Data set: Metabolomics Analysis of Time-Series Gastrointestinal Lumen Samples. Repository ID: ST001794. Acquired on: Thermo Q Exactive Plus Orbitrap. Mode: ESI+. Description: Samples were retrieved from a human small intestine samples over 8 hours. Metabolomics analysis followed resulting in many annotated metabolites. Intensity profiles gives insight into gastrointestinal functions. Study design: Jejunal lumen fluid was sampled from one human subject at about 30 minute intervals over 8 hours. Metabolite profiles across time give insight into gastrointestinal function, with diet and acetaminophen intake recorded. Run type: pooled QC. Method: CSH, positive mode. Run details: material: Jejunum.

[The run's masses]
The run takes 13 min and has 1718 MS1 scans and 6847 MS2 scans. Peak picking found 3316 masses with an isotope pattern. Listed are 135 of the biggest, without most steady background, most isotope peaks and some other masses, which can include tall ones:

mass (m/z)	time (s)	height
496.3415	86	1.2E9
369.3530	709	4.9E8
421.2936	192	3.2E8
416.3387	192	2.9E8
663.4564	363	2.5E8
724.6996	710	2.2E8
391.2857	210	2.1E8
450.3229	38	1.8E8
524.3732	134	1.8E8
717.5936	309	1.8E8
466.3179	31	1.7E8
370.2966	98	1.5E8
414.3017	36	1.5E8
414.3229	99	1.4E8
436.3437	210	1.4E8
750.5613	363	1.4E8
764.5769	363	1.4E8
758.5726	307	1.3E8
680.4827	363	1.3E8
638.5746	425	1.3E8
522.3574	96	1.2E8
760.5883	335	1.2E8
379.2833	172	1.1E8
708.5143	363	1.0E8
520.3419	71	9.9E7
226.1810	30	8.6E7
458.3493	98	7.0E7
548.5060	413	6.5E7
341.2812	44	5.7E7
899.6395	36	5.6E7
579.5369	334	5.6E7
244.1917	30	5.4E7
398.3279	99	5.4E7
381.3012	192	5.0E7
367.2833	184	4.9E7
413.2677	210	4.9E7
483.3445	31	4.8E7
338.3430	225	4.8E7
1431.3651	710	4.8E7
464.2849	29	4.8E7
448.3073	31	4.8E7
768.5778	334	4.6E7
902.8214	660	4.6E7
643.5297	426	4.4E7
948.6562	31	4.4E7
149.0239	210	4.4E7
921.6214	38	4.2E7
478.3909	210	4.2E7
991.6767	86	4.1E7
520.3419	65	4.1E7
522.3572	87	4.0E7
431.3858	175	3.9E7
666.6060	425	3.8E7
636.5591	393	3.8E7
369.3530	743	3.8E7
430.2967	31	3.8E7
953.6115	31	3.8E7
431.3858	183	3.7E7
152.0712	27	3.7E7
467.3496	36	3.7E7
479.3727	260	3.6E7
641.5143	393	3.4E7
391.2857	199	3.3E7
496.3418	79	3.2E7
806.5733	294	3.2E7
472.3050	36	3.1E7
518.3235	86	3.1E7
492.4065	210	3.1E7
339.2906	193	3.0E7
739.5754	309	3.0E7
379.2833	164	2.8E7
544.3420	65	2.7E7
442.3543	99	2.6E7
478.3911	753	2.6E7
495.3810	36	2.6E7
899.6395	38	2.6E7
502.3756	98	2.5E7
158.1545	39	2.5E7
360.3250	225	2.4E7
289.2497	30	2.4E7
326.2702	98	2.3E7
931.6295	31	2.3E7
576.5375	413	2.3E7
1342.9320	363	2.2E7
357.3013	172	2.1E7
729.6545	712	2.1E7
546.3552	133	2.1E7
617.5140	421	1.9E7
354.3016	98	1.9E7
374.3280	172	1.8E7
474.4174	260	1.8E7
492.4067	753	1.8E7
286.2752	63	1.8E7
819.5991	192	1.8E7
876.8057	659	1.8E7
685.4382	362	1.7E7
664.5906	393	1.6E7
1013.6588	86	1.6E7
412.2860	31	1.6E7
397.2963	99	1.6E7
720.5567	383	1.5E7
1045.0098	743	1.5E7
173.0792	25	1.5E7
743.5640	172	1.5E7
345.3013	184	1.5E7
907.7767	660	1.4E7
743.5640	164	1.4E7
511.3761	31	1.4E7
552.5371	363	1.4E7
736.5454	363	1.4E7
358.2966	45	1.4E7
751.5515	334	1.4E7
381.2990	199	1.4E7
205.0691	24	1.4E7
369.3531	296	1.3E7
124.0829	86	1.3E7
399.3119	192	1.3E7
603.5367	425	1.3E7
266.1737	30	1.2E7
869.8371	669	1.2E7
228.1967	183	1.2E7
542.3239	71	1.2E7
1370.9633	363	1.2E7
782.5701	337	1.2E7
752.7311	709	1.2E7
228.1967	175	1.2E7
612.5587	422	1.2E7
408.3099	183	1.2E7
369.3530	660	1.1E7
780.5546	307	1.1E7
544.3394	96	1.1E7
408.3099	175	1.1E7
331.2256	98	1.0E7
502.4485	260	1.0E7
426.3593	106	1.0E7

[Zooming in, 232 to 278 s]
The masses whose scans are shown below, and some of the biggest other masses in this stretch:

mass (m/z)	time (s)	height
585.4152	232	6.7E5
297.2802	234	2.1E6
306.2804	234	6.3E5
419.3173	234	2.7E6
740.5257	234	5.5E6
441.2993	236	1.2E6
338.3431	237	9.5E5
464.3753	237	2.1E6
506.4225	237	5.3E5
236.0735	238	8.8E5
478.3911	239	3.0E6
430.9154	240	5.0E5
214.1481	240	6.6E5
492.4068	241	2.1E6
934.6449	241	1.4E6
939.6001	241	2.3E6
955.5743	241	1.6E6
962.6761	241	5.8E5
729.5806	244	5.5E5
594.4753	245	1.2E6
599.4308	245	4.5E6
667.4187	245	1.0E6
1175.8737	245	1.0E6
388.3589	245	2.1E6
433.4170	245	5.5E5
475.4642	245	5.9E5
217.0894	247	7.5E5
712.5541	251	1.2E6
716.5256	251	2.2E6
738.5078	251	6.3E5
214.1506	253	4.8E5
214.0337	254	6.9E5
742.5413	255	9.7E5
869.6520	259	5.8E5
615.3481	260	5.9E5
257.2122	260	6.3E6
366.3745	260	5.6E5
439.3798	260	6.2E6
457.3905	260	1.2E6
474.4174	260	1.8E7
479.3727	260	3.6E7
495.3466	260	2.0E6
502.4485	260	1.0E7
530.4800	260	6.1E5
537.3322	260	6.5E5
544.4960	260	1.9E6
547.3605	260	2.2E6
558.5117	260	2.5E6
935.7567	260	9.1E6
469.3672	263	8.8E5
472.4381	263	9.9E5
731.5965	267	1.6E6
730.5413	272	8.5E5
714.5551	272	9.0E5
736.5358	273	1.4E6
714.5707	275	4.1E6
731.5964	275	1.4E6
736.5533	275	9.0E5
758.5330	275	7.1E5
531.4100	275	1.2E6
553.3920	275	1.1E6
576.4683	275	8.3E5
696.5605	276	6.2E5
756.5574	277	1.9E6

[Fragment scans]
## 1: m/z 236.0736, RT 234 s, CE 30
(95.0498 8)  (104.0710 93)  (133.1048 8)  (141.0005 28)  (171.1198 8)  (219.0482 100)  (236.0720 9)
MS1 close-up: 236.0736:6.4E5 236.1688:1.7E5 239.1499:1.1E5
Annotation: By mass alone: 104.0710 C4H10NO2+, 95.0498 C6H7O+.

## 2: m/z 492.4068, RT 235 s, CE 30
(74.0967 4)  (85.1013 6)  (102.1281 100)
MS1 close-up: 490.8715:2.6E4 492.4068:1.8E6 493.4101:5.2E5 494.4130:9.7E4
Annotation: Best ion formula, uncertain: C30H54NO4+. Confidence 0.71.
Peak assignments:
102.1281: C6H16N+
85.1013: C6H13+
74.0967: C4H12N+

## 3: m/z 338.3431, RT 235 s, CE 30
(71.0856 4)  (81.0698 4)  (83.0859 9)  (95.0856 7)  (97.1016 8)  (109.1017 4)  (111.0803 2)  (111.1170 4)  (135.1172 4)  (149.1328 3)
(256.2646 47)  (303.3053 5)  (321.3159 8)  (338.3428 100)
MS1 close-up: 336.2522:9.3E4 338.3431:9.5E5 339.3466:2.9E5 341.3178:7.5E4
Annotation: C22H44NO+; most likely C22H43NO as [M+H]+. No structure assigned. Confidence 0.70.
Peak assignments:
338.3428: C22H44NO+ precursor
321.3159: C22H41O+
303.3053: C22H39+
256.2646: C16H34NO+
149.1328: C11H17+
135.1172: C10H15+
111.1170: C8H15+
111.0803: C7H11O+
109.1017: C8H13+
97.1016: C7H13+
95.0856: C7H11+
83.0859: C6H11+
81.0698: C6H9+
71.0856: C5H11+
Structure candidates for C22H43NO [M+H]+, most likely first:
N-cyclohexylhexadecanamide, CCCCCCCCCCCCCCCC(=O)NC1CCCCC1: 0.11
other: 0.89

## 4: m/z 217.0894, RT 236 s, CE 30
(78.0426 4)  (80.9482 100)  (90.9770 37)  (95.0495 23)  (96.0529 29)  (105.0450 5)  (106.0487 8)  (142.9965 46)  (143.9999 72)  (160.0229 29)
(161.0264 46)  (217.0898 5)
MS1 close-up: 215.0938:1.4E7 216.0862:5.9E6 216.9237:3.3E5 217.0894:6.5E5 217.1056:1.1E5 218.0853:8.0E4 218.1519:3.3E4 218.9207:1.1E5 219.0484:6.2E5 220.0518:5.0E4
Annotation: Precursor loses C4H8 to 161.0264. By mass alone: 95.0495 C6H7O+.

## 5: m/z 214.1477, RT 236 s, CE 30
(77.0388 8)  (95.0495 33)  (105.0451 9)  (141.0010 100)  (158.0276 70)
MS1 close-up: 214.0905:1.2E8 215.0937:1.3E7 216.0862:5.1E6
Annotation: No confident match or formula. The spectrum may be mixed.

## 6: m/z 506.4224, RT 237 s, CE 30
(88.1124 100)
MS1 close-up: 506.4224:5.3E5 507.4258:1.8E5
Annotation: Best ion formula, uncertain: C31H56NO4+. Confidence 0.50.
Peak assignments:
88.1124: C5H14N+

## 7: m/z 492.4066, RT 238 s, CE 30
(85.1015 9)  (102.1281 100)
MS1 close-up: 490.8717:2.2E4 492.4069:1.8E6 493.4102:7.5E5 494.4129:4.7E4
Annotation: Best ion formula, uncertain: C30H54NO4+. A better scan would help confirm this. Confidence 0.79.
Peak assignments:
102.1281: C6H16N+
85.1015: C6H13+

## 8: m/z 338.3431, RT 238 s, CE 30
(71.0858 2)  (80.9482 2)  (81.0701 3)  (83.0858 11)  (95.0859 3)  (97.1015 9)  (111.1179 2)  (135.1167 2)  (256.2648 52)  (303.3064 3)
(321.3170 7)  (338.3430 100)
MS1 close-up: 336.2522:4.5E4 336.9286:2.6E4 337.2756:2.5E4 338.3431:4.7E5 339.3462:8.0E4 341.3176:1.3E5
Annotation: C22H44NO+; most likely C22H43NO as [M+H]+. No structure assigned. Confidence 0.72.
Peak assignments:
338.3430: C22H44NO+ precursor
321.3170: C22H41O+
303.3064: C22H39+
256.2648: C16H34NO+
135.1167: C10H15+
111.1179: C8H15+
97.1015: C7H13+
95.0859: C7H11+
83.0858: C6H11+
81.0701: C6H9+
71.0858: C5H11+
Structure candidates for C22H43NO [M+H]+, most likely first:
N-cyclohexylhexadecanamide, CCCCCCCCCCCCCCCC(=O)NC1CCCCC1: 0.11
other: 0.89

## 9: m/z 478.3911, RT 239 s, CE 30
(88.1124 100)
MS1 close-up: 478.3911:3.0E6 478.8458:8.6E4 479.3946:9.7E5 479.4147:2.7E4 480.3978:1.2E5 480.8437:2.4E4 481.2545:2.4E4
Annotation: Best ion formula, uncertain: C29H52NO4+. Confidence 0.74.
Peak assignments:
88.1124: C5H14N+

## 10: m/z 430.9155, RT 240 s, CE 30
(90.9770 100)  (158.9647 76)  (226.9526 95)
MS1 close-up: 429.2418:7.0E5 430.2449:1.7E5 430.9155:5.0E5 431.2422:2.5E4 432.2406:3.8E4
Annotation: Reads as salt cluster ion. Confidence 0.84.

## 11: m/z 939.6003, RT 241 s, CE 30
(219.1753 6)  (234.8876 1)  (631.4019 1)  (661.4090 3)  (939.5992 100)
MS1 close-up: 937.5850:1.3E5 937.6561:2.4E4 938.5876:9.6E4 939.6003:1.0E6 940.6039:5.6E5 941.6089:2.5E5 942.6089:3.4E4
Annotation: [M+Na]+ of C56H84O10, probably CC(C)(C)c1cc(CCC(=O)OCC(CO)(COC(=O)CCc2cc(C(C)(C)C)c(O)c(C(C)(C)C)c2)COC(=O)CCc2cc(C(C)(C)C)c(O)c(C(C)(C)C)c2)cc(C(C)(C)C)c1O. Confidence 0.72.
Peak assignments:
939.5992: C56H84NaO10+ precursor
661.4090: C39H58NaO7+
631.4019: C40H55O6+
219.1753: C15H23O+
Structure candidates for C56H84O10 [M+Na]+, most likely first:
CC(C)(C)c1cc(CCC(=O)OCC(CO)(COC(=O)CCc2cc(C(C)(C)C)c(O)c(C(C)(C)C)c2)COC(=O)CCc2cc(C(C)(C)C)c(O)c(C(C)(C)C)c2)cc(C(C)(C)C)c1O: 0.72
other: 0.28

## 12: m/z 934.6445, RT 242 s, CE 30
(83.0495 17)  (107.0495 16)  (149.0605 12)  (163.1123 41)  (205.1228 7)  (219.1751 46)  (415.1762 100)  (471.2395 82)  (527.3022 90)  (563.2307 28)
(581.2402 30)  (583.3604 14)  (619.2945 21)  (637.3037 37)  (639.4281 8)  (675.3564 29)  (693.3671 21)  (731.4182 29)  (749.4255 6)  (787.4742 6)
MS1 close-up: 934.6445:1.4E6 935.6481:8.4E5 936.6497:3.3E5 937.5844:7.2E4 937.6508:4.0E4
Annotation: Elutes with scan 11, and together they fit one molecule, C56H84O10, as [M+Na]+ there and [M+NH4]+ here. [M+NH4]+ of C56H84O10, probably CC(C)(C)c1cc(CCC(=O)OCC(CO)(COC(=O)CCc2cc(C(C)(C)C)c(O)c(C(C)(C)C)c2)COC(=O)CCc2cc(C(C)(C)C)c(O)c(C(C)(C)C)c2)cc(C(C)(C)C)c1O. Confidence 0.75.
Peak assignments:
693.3671: C40H53O10+
639.4281: C39H59O7+
637.3037: C36H45O10+
581.2402: C32H37O10+
527.3022: C31H43O7+
471.2395: C27H35O7+
415.1762: C23H27O7+
219.1751: C15H23O+
205.1228: C13H17O2+
163.1123: C11H15O+
149.0605: C9H9O2+
107.0495: C7H7O+ hydroxybenzyl
83.0495: C5H7O+
Structure candidates for C56H84O10 [M+NH4]+, most likely first:
CC(C)(C)c1cc(CCC(=O)OCC(CO)(COC(=O)CCc2cc(C(C)(C)C)c(O)c(C(C)(C)C)c2)COC(=O)CCc2cc(C(C)(C)C)c(O)c(C(C)(C)C)c2)cc(C(C)(C)C)c1O: 0.75
other: 0.25

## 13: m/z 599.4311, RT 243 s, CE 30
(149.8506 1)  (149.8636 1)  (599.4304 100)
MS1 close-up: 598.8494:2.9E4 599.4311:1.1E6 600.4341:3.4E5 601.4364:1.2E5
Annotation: The ion is C35H60NaO6+. Another ion of the same compound would help confirm this.

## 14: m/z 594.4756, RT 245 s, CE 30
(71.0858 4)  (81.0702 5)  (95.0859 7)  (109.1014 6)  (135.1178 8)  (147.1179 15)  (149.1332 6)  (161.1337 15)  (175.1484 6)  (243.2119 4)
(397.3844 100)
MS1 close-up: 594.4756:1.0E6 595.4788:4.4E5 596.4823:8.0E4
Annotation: Comes out with scan 13, and the two masses fit one molecule, C35H60O6, as [M+Na]+ there and [M+NH4]+ here. [M+NH4]+ of C35H60O6; probably Daucosterol, CCC(CCC(C)C1CCC2C3CC=C4CC(OC5OC(CO)C(O)C(O)C5O)CCC4(C)C3CCC12C)C(C)C or a near isomer. Confidence 0.85.
Peak assignments:
397.3844: C29H49+
243.2119: C18H27+
175.1484: C13H19+
161.1337: C12H17+
149.1332: C11H17+
147.1179: C11H15+
135.1178: C10H15+
109.1014: C8H13+
95.0859: C7H11+
81.0702: C6H9+
71.0858: C5H11+
Structure candidates for C35H60O6 [M+NH4]+, most likely first:
Daucosterol, CCC(CCC(C)C1CCC2C3CC=C4CC(OC5OC(CO)C(O)C(O)C5O)CCC4(C)C3CCC12C)C(C)C: 0.44
CCC(CCC(C)C1CCC2C3CC=C4CC(OC5C(O)C(O)OC(CO)C5O)CCC4(C)C3CCC12C)C(C)C: 0.05
CCC(CCC(C)C1CCC2(C)C3CC=C4CC(OC5OC(CO)C(O)C(O)C5O)CCC4C3CCC12C)C(C)C: 0.04
other: 0.47

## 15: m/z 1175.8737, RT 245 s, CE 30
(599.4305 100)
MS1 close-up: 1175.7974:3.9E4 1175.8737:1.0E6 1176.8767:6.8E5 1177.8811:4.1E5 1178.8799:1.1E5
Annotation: Elutes with scan 14, and the two masses fit one molecule, C35H60O6, as [M+NH4]+ there and [2M+Na]+ here. The ion is then C70H120NaO12+.

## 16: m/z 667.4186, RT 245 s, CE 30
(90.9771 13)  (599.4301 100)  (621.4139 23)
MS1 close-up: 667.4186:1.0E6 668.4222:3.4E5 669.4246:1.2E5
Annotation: Precursor loses CH2O2 to 621.4139. Tentative formulas, best first: C35H59N2O10+ 0.68.

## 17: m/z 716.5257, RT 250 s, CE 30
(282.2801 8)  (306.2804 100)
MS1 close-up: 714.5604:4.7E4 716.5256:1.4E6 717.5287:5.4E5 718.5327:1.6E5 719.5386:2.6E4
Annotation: C39H75NO8P+; most likely C39H74NO8P as [M+H]+. No structure assigned. Confidence 0.99.
Peak assignments:
306.2804: C20H36NO+
282.2801: C18H36NO+

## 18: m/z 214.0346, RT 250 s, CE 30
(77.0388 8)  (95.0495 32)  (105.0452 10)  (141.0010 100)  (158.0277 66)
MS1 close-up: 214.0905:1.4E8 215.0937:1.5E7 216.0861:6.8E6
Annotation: Unknown. The spectrum may be mixed.

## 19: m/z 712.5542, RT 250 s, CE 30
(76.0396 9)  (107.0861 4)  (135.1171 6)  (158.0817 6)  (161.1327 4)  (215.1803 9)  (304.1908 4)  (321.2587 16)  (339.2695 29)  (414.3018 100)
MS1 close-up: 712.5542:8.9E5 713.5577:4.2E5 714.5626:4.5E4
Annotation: The ion is C44H74NO6+. Confidence 0.99. Class: Steroids and steroid derivatives.
Peak assignments:
414.3018: C26H40NO3+
339.2695: C24H35O+
321.2587: C24H33+
215.1803: C16H23+
161.1327: C12H17+
158.0817: C7H12NO3+
135.1171: C10H15+
107.0861: C8H11+
76.0396: C2H6NO2+

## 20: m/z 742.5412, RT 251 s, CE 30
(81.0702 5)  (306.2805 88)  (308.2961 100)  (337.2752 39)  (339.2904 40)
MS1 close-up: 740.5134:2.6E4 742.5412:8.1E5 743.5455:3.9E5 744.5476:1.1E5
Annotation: Tentatively LNAPE 18:1/N-18:2, CCCCCC=CCC=CCCCCCCCC(=O)NCCOP(=O)(O)OCC(O)COC(=O)CCCCCCCC=CCCCCCCCC or a related isomer (C41H76NO8P, [M+H]+). Confidence 0.53.
Peak assignments:
339.2904: C21H39O3+
337.2752: C21H37O3+
308.2961: C20H38NO+
306.2805: C20H36NO+
81.0702: C6H9+

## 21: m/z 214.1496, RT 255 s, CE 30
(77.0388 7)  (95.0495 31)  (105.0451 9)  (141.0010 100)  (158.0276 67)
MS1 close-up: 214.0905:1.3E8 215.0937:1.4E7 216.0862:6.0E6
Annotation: Unknown. The spectrum may be mixed.

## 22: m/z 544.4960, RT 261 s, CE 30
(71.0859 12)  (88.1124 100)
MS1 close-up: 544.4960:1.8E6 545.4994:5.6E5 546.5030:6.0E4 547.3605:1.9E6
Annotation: Best ion formula, uncertain: C32H66NO5+. Confidence 0.55.
Peak assignments:
88.1124: C5H14N+
71.0859: C5H11+

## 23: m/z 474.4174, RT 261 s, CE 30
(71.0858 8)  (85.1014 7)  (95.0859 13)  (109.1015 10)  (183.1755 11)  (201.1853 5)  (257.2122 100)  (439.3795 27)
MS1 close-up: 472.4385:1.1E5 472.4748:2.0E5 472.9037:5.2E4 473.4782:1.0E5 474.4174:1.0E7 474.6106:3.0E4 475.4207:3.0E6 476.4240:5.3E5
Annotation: The fragments point to diacylglycerol: DG 12:0_12:0, C27H52O5, [M+NH4]+. The spectrum gives chain length, not branching or attachment site.
Peak assignments:
439.3795: C27H51O4+
257.2122: C15H29O3+
201.1853: C12H25O2+
183.1755: C12H23O+
109.1015: C8H13+
95.0859: C7H11+
85.1014: C6H13+
71.0858: C5H11+

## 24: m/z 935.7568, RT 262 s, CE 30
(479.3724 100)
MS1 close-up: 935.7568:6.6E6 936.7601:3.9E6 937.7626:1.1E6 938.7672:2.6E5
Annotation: Appears at about the same time as scan 23, and together they fit one molecule, C27H52O5, as [M+NH4]+ there and [2M+Na]+ here. That would make the ion C54H104NaO10+.
Peak assignments:
479.3724: C27H52NaO5+

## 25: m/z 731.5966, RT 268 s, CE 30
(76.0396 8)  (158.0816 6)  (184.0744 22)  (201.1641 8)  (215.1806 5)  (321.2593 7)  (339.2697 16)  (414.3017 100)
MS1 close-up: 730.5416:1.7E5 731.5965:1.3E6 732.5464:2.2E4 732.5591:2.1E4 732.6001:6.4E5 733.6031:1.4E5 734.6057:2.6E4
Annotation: C44H79N2O6+; most likely C44H75NO6 as [M+NH4]+. No structure assigned. Confidence 0.89.
Peak assignments:
414.3017: C26H40NO3+
339.2697: C24H35O+
321.2593: C24H33+
215.1806: C16H23+
201.1641: C15H21+
158.0816: C7H12NO3+
76.0396: C2H6NO2+
Structure candidates for C44H75NO6 [M+NH4]+, most likely first:
CCCCCCCCC=CCCCCCCCC(=O)OC1CCC2(C)C(C1)CC(O)C1C2CCC2(C)C(C(C)CCC(=O)NCC(=O)O)CCC12 (in silico): 0.11
CCCCCCCCC=CCCCCCCCC(=O)OC1CCC2(C)C(CCC3C2CC(O)C2(C)C(C(C)CCC(=O)NCC(=O)O)CCC32)C1 (in silico): 0.07
other: 0.82

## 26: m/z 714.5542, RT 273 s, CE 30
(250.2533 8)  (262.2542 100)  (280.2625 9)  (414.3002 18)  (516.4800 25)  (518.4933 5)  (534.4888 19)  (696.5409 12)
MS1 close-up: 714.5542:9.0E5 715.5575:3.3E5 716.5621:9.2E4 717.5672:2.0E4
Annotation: A weak lead: HexCer 34:2;O3, C40H75NO9, [M+H]+. Confidence 0.61.
Peak assignments:
534.4888: C34H64NO3+
516.4800: C34H62NO2+
262.2542: C18H32N+
250.2533: C17H32N+

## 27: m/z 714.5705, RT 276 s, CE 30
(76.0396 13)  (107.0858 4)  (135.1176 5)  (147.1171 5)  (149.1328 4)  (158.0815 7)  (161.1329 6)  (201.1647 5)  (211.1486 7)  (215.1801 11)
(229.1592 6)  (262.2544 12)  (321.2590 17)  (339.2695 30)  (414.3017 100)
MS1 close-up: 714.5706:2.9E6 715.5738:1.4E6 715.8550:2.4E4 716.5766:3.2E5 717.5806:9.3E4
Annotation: C44H76NO6+; most likely C44H75NO6 as [M+H]+. No structure assigned. Confidence 0.81.
Peak assignments:
414.3017: C26H40NO3+
339.2695: C24H35O+
321.2590: C24H33+
262.2544: C18H32N+
229.1592: C16H21O+
215.1801: C16H23+
211.1486: C16H19+
201.1647: C15H21+
161.1329: C12H17+
158.0815: C7H12NO3+
149.1328: C11H17+
147.1171: C11H15+
135.1176: C10H15+
107.0858: C8H11+
76.0396: C2H6NO2+
Structure candidates for C44H75NO6 [M+H]+, most likely first:
CCCCCCCCC=CCCCCCCCC(=O)OC1CCC2(C)C(CCC3C2CC(O)C2(C)C(C(C)CCC(=O)NCC(=O)O)CCC32)C1 (in silico): 0.12
CCCCCCCCC=CCCCCCCCC(=O)OC1CC2CC(O)CCC2(C)C2CCC3(C)C(C(C)CCC(=O)NCC(=O)O)CCC3C12 (in silico): 0.04
other: 0.84

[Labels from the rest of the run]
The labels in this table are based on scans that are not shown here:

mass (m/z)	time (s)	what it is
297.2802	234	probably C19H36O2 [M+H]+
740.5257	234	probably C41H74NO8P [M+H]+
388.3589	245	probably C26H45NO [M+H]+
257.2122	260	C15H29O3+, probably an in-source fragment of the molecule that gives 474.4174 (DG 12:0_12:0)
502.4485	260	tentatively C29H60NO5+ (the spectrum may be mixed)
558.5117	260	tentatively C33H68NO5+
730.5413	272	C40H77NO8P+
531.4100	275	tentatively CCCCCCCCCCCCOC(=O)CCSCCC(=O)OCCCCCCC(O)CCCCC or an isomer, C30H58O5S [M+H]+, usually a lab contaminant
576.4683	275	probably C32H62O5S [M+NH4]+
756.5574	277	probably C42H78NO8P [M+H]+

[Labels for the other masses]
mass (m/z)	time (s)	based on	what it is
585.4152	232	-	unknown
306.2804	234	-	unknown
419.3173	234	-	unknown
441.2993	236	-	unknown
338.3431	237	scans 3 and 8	probably C22H43NO [M+H]+
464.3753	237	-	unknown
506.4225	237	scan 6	tentatively C31H56NO4+
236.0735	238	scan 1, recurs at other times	unknown (perhaps background, or a peak's tail)
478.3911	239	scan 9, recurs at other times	tentatively C29H52NO4+ (perhaps background, or a peak's tail)
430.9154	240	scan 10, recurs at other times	probably a salt cluster ion (perhaps background, or a peak's tail)
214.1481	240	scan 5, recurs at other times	unknown (perhaps background, or a peak's tail)
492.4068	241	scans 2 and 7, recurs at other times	tentatively C30H54NO4+ (perhaps background, or a peak's tail)
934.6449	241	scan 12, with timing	probably [M+NH4]+ of the molecule that gives 939.6001 (C56H84O10), usually a lab contaminant
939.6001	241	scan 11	likely CC(C)(C)c1cc(CCC(=O)OCC(CO)(COC(=O)CCc2cc(C(C)(C)C)c(O)c(C(C)(C)C)c2)COC(=O)CCc2cc(C(C)(C)C)c(O)c(C(C)(C)C)c2)cc(C(C)(C)C)c1O, C56H84O10 [M+Na]+, usually a lab contaminant
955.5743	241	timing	probably [M+K]+ of the molecule that gives 939.6001 (C56H84O10), usually a lab contaminant
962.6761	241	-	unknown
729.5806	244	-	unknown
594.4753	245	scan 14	likely Daucosterol or an isomer, C35H60O6 [M+NH4]+
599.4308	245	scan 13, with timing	probably [M+Na]+ of the molecule that gives 594.4753 (likely Daucosterol or an isomer)
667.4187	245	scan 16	unknown
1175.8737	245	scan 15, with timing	probably [2M+Na]+ of the molecule that gives 594.4753 (likely Daucosterol or an isomer)
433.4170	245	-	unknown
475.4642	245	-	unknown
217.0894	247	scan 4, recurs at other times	unknown (perhaps background, or a peak's tail)
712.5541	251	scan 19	C44H74NO6+
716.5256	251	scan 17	probably C39H74NO8P [M+H]+
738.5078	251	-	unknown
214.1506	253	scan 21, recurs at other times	unknown (perhaps background, or a peak's tail)
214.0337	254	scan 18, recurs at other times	unknown (perhaps background, or a peak's tail)
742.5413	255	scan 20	tentatively LNAPE 18:1/N-18:2 or an isomer, C41H76NO8P [M+H]+
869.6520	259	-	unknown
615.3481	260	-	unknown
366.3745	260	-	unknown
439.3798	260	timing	probably [M+H-H2O]+ of the molecule that gives 474.4174 (DG 12:0_12:0)
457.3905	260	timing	probably [M+H]+ of the molecule that gives 474.4174 (DG 12:0_12:0)
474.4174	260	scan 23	DG 12:0_12:0, C27H52O5 [M+NH4]+
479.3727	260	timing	probably [M+Na]+ of the molecule that gives 474.4174 (DG 12:0_12:0)
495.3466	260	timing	probably [M+K]+ of the molecule that gives 474.4174 (DG 12:0_12:0)
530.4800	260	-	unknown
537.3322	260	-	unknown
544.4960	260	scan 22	tentatively C32H66NO5+
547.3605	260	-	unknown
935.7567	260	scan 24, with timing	probably [2M+Na]+ of the molecule that gives 474.4174 (DG 12:0_12:0)
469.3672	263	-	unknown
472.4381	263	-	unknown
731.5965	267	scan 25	probably C44H75NO6 [M+NH4]+
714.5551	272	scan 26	tentatively HexCer 34:2;O3, C40H75NO9 [M+H]+
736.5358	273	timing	probably [M+Na]+ of the molecule that gives 714.5551 (tentatively HexCer 34:2;O3)
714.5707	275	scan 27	probably C44H75NO6 [M+H]+
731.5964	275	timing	probably [M+NH4]+ of the molecule that gives 714.5707 (C44H75NO6)
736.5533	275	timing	probably [M+Na]+ of the molecule that gives 714.5707 (C44H75NO6)
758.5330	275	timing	probably [M+2Na-H]+ of the molecule that gives 714.5707 (C44H75NO6)
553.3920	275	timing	probably [M+Na]+ of the molecule that gives 531.4100 (tentatively CCCCCCCCCCCCOC(=O)CCSCCC(=O)OCCCCCCC(O)CCCCC or an isomer), usually a lab contaminant
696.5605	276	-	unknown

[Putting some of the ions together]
- At 241 s, 3 masses probably come from one molecule, likely CC(C)(C)c1cc(CCC(=O)OCC(CO)(COC(=O)CCc2cc(C(C)(C)C)c(O)c(C(C)(C)C)c2)COC(=O)CCc2cc(C(C)(C)C)c(O)c(C(C)(C)C)c2)cc(C(C)(C)C)c1O (C56H84O10), usually a lab contaminant: 939.6001 [M+Na]+, 934.6449 [M+NH4]+ and 955.5743 [M+K]+.
- At 245 s, 3 masses probably come from one molecule, likely Daucosterol or an isomer (C35H60O6): 594.4753 [M+NH4]+, 599.4308 [M+Na]+ and 1175.8737 [2M+Na]+.
- At 260 s, 7 masses probably come from one molecule, DG 12:0_12:0 (C27H52O5): 474.4174 [M+NH4]+, 457.3905 [M+H]+, 479.3727 [M+Na]+, 495.3466 [M+K]+, 439.3798 [M+H-H2O]+, 935.7567 [2M+Na]+ and 257.2122 fragment.
- At 272 s, 2 masses probably come from one molecule, tentatively HexCer 34:2;O3 (C40H75NO9): 714.5551 [M+H]+ and 736.5358 [M+Na]+.
- At 275 s, 4 masses probably come from one molecule, C44H75NO6: 714.5707 [M+H]+, 736.5533 [M+Na]+, 731.5964 [M+NH4]+ and 758.5330 [M+2Na-H]+.
- At 275 s, 2 masses probably come from one molecule, tentatively CCCCCCCCCCCCOC(=O)CCSCCC(=O)OCCCCCCC(O)CCCCC or an isomer (C30H58O5S), usually a lab contaminant: 531.4100 [M+H]+ and 553.3920 [M+Na]+.